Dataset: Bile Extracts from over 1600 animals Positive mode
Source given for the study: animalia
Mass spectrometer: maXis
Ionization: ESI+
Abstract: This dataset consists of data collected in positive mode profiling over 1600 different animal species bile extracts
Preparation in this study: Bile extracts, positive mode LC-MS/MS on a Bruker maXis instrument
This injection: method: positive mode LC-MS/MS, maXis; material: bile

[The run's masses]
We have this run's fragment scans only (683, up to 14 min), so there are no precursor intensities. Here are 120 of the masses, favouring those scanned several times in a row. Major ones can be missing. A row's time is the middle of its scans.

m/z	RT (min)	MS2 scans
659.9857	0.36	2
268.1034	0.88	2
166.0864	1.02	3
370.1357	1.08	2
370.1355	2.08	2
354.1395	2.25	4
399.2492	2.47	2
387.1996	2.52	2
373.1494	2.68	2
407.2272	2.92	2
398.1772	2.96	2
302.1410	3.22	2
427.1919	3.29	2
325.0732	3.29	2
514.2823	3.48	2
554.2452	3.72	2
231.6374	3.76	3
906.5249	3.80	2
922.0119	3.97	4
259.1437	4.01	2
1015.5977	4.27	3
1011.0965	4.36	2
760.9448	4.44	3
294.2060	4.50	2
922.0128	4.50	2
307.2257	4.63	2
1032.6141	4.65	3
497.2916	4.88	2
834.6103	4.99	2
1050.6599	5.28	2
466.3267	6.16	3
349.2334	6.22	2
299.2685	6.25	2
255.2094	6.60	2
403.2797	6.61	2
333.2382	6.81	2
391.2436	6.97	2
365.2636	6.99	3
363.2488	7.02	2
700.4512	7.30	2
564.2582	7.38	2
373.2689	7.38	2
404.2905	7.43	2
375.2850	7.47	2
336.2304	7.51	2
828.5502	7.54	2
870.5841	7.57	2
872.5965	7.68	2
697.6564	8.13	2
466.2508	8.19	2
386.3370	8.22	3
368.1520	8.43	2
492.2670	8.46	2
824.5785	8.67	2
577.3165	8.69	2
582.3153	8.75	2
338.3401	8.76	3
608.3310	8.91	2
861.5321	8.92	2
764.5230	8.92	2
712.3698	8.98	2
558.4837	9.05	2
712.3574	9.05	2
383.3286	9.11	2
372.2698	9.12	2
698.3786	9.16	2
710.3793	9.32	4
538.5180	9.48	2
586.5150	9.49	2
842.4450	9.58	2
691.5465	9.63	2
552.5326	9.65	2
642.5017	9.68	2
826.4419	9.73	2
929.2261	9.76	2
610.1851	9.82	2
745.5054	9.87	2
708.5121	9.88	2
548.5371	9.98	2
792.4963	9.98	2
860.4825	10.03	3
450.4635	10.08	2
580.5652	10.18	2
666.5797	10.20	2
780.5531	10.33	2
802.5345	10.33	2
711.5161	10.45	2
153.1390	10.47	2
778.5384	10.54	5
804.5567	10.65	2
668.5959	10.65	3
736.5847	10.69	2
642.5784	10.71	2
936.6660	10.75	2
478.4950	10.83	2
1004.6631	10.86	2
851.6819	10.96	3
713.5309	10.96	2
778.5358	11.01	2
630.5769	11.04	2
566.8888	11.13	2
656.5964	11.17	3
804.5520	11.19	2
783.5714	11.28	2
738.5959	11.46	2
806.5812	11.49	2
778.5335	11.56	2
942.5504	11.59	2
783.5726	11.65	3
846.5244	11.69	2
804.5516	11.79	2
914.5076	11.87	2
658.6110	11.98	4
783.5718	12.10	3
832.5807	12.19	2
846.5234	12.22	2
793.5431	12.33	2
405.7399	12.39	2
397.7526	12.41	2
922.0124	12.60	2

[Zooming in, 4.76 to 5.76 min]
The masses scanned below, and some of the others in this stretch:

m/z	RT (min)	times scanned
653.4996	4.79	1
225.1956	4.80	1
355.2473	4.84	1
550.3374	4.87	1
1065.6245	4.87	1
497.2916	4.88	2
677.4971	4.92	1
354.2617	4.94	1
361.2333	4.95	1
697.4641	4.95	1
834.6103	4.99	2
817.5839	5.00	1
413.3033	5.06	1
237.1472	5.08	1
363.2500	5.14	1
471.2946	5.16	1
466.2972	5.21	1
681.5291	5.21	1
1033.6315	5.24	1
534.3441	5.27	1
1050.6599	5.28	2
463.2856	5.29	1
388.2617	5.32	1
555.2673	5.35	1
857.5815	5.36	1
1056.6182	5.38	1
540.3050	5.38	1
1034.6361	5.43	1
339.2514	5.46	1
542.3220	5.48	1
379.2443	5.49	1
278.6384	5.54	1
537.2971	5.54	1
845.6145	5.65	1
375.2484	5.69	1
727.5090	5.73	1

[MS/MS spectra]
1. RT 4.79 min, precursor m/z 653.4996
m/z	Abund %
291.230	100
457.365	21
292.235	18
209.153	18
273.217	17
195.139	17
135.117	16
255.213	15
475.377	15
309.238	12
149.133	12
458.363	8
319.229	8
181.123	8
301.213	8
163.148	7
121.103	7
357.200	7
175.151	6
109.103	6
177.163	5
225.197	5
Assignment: Low-mass fragments fit 163.148 C12H19+, 149.133 C11H17+, 135.117 C10H15+. No confident formula. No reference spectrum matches.

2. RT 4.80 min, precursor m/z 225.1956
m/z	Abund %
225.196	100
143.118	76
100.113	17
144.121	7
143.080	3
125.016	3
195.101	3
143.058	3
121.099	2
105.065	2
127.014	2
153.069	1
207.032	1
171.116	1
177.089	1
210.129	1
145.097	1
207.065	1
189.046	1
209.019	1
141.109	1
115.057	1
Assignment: [M+H]+ of C13H24N2O; best candidate, uncertain: Dicyclohexylurea, O=C(NC1CCCCC1)NC1CCCCC1. A better scan would help confirm this. Confidence 0.58.
Structure candidates for C13H24N2O [M+H]+, most likely first: Dicyclohexylurea, O=C(NC1CCCCC1)NC1CCCCC1 (0.58); none of these (0.42)

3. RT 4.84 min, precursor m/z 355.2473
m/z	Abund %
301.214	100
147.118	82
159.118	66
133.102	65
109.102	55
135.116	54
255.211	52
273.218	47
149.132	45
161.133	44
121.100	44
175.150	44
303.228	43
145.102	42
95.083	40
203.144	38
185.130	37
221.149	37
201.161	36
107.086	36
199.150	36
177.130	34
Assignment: Neutral losses: 3 H2O to 301.214. Likely formula C20H34O5 ([M+H]+, ion C20H35O5+). Confidence 0.79.
Structure candidates for C20H34O5 [M+H]+, most likely first: CC1CCC2(CO)C(C(=O)O)=CCCC2C1(C)CCC(CO)CCO (0.34); none of these (0.66)

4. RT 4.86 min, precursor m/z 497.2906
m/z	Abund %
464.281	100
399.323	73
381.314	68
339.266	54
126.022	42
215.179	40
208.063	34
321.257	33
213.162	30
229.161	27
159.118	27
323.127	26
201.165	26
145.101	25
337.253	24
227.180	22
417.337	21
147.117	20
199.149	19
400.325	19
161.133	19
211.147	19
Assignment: Neutral losses: SO3 to 417.337, C6H8O6 to 321.257. The ion is C27H45O6S+. Confidence 0.95. Class: Steroids and steroid derivatives.

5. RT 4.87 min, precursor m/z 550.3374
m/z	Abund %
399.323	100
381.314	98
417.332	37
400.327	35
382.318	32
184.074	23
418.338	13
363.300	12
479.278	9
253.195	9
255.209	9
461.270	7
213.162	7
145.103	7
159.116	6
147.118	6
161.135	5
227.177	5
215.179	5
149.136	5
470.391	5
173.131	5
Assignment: The ion is C27H52NO8S+. Confidence 0.99. Class: Steroids and steroid derivatives.

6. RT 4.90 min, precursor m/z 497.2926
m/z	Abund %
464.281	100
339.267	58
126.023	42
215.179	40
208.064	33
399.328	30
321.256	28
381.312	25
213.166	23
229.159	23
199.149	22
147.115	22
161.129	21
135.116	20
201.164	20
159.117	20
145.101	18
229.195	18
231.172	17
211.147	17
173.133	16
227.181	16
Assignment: Likely formula C27H48O8S ([M+H-2H2O]+, ion C27H45O6S+). Confidence 0.76. Class: Steroids and steroid derivatives. A better scan would help confirm this.
Structure candidates for C27H48O8S [M+H-2H2O]+, most likely first: CC(COS(=O)(=O)O)C(O)CCC(C)C1CCC2C3C(O)CC4CC(O)CCC4(C)C3CC(O)C12C (0.04); CC(CO)C(CCC(C)C1CCC2C3C(O)CC4CC(O)CCC4(C)C3CC(O)C12C)OS(=O)(=O)O (in silico) (0.03); 5b-Cyprinol sulfate, CC(CCCC(CO)COS(=O)(=O)O)C1CCC2C3C(O)CC4CC(O)CCC4(C)C3CC(O)C12C (0.03); none of these (0.90)

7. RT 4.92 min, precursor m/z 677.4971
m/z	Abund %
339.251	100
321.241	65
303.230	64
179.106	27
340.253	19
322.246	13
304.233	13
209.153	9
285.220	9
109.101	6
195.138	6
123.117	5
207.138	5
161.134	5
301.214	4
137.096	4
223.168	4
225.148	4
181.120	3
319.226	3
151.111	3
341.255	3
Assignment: Possibly a dimer of the ion at 339.251. Low-mass fragments fit 123.117 C9H15+, 109.101 C8H13+. No confident formula. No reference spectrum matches.

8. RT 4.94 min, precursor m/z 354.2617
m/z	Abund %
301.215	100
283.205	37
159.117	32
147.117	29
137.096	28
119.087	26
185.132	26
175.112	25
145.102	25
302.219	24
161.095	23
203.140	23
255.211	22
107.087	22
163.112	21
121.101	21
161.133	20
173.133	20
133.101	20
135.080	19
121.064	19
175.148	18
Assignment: Ion formula probably C20H36NO4+. Confidence 0.83.

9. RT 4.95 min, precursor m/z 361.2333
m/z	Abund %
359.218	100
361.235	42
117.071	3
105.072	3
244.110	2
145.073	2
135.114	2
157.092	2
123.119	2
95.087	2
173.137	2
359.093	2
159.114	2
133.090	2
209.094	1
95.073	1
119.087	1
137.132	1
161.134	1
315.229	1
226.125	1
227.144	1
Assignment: Ion formula probably C22H33O4+. A better scan would help confirm this. Much of the strong signal is not assigned to this ion.

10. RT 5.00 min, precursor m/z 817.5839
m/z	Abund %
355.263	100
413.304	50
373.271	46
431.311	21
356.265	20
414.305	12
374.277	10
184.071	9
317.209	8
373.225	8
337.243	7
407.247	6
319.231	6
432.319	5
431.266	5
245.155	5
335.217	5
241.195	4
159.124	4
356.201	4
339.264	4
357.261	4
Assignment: Ion formula probably C48H81O10+. Confidence 0.82.

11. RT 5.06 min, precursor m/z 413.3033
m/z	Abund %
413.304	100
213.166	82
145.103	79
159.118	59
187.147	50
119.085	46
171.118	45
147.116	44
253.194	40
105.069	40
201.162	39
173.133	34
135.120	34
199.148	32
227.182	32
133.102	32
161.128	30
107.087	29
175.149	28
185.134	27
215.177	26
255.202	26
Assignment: The ion is C27H41O3+. Confidence 1.00. Class: Steroids and steroid derivatives.

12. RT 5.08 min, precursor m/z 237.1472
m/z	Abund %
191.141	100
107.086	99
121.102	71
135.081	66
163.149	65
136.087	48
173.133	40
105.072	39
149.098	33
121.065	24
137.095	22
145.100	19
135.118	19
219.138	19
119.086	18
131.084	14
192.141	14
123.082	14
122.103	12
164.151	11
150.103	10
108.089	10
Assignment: Likely formula C14H20O3 ([M+H]+, ion C14H21O3+). Confidence 0.86.

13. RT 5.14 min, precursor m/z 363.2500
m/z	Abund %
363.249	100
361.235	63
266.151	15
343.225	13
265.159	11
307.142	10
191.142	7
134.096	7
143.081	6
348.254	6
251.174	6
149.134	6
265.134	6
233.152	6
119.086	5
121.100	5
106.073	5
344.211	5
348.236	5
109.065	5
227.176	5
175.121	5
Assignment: Ion formula probably C20H36NaO4+. This ion alone may not settle the call.

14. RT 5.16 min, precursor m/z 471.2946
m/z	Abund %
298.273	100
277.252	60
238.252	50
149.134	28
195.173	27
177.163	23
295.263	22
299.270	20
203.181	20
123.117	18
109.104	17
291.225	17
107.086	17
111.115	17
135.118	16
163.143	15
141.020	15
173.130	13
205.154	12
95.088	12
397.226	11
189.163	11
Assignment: Neutral losses: C6H8O6 to 295.263. Low-mass fragments fit 135.118 C10H15+, 123.117 C9H15+, 111.115 C8H15+, 107.086 C8H11+. No confident formula. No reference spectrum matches.

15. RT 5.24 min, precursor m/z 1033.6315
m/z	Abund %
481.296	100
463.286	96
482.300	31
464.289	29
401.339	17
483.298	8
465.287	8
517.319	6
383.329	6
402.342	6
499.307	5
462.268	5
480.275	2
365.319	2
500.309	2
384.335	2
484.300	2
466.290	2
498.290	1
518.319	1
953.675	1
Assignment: Ion formula probably C54H97O14S2+. Confidence 0.83. Class: Steroids and steroid derivatives.

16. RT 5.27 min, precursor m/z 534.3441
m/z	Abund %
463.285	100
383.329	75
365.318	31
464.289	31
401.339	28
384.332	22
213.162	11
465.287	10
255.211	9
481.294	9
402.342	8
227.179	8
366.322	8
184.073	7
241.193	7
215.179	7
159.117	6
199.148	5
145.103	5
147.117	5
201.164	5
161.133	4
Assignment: Ion formula probably C27H52NO7S+. Confidence 0.69.

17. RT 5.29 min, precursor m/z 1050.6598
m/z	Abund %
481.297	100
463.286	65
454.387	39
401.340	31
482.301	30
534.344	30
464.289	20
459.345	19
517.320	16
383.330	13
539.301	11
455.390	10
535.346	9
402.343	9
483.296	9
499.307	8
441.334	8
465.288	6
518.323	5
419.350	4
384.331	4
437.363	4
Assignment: Likely formula C27H48O7S ([2M+NH4]+, ion C54H100NO14S2+). Confidence 0.92. Class: Steroids and steroid derivatives. This ion alone may not settle the call.

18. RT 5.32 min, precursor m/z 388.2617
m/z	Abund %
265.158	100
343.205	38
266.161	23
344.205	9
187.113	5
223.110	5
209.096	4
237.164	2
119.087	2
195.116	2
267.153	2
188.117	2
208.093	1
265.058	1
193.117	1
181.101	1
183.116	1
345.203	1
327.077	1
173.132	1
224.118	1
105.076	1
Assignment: Neutral losses: C2H7N to 343.205. Ion formula probably C27H34NO+. Confidence 0.79.

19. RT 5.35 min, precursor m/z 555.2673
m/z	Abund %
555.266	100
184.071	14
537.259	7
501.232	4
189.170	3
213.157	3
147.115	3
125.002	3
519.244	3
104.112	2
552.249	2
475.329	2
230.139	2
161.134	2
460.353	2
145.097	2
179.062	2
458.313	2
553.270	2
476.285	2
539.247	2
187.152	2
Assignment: Neutral losses: H2O to 537.259, 2 H2O to 519.244, 3 H2O to 501.232. No confident formula. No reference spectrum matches.

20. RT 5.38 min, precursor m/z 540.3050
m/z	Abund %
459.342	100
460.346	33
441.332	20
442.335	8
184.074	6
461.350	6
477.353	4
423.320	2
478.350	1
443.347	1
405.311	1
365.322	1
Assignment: Likely formula C27H48O7S ([M+Na]+, ion C27H48NaO7S+). Confidence 0.83. Class: Steroids and steroid derivatives. What was isolated is the M+1 isotope of that ion.

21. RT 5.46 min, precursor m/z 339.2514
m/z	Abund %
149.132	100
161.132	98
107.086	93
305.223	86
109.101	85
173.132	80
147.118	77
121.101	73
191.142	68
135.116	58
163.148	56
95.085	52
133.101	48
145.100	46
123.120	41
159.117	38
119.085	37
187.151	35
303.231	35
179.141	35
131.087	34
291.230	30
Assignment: The ion is C20H35O4+. Confidence 0.97.

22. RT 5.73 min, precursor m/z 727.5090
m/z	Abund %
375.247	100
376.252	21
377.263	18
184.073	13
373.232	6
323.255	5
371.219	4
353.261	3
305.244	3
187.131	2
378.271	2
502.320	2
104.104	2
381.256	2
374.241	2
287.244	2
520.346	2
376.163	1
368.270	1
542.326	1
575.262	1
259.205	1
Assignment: Ion formula probably C42H72NaO8+. Confidence 0.86.

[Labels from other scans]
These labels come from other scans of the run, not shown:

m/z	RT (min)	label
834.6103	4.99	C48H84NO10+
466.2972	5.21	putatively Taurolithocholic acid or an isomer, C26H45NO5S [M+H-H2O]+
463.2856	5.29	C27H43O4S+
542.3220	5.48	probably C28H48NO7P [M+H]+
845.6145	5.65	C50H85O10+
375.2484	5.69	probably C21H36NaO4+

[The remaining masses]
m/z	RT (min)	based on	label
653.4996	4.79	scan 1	unlabelled
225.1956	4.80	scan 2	tentatively Dicyclohexylurea, C13H24N2O [M+H]+, usually a lab contaminant
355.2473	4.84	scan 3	probably C20H34O5 [M+H]+
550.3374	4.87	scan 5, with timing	probably [M+NH4]+ of the molecule that gives 497.2916 (C27H48O8S)
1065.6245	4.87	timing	probably [2M+H]+ of the molecule that gives 497.2916 (C27H48O8S)
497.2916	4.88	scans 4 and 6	probably C27H48O8S [M+H-2H2O]+
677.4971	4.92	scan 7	unlabelled
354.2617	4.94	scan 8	tentatively C20H36NO4+
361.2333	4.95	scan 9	tentatively C22H33O4+ (the spectrum may be mixed)
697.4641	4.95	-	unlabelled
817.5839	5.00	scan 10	tentatively C48H81O10+
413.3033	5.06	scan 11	C27H41O3+
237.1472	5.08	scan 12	probably C14H20O3 [M+H]+
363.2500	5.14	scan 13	tentatively C20H36NaO4+
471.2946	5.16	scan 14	unlabelled
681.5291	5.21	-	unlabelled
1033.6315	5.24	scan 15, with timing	probably [2M+H]+ of the molecule that gives 1050.6599 (C27H48O7S)
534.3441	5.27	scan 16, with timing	probably [M+NH4]+ of the molecule that gives 1050.6599 (C27H48O7S)
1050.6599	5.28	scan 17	probably C27H48O7S [2M+NH4]+
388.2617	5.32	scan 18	tentatively C27H34NO+
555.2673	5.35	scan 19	unlabelled
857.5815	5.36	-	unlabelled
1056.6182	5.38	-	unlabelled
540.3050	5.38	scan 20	perhaps an isotope peak of C27H48NaO7S+
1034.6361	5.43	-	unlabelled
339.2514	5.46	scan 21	C20H35O4+
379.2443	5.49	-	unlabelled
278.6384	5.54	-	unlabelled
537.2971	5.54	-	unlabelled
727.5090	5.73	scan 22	tentatively C42H72NaO8+

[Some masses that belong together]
- At 4.88 min, 3 masses probably come from one molecule, C27H48O8S: 497.2916 [M+H-2H2O]+, 550.3374 [M+NH4]+ and 1065.6245 [2M+H]+.
- At 5.28 min, 3 masses probably come from one molecule, C27H48O7S: 1050.6599 [2M+NH4]+, 534.3441 [M+NH4]+ and 1033.6315 [2M+H]+.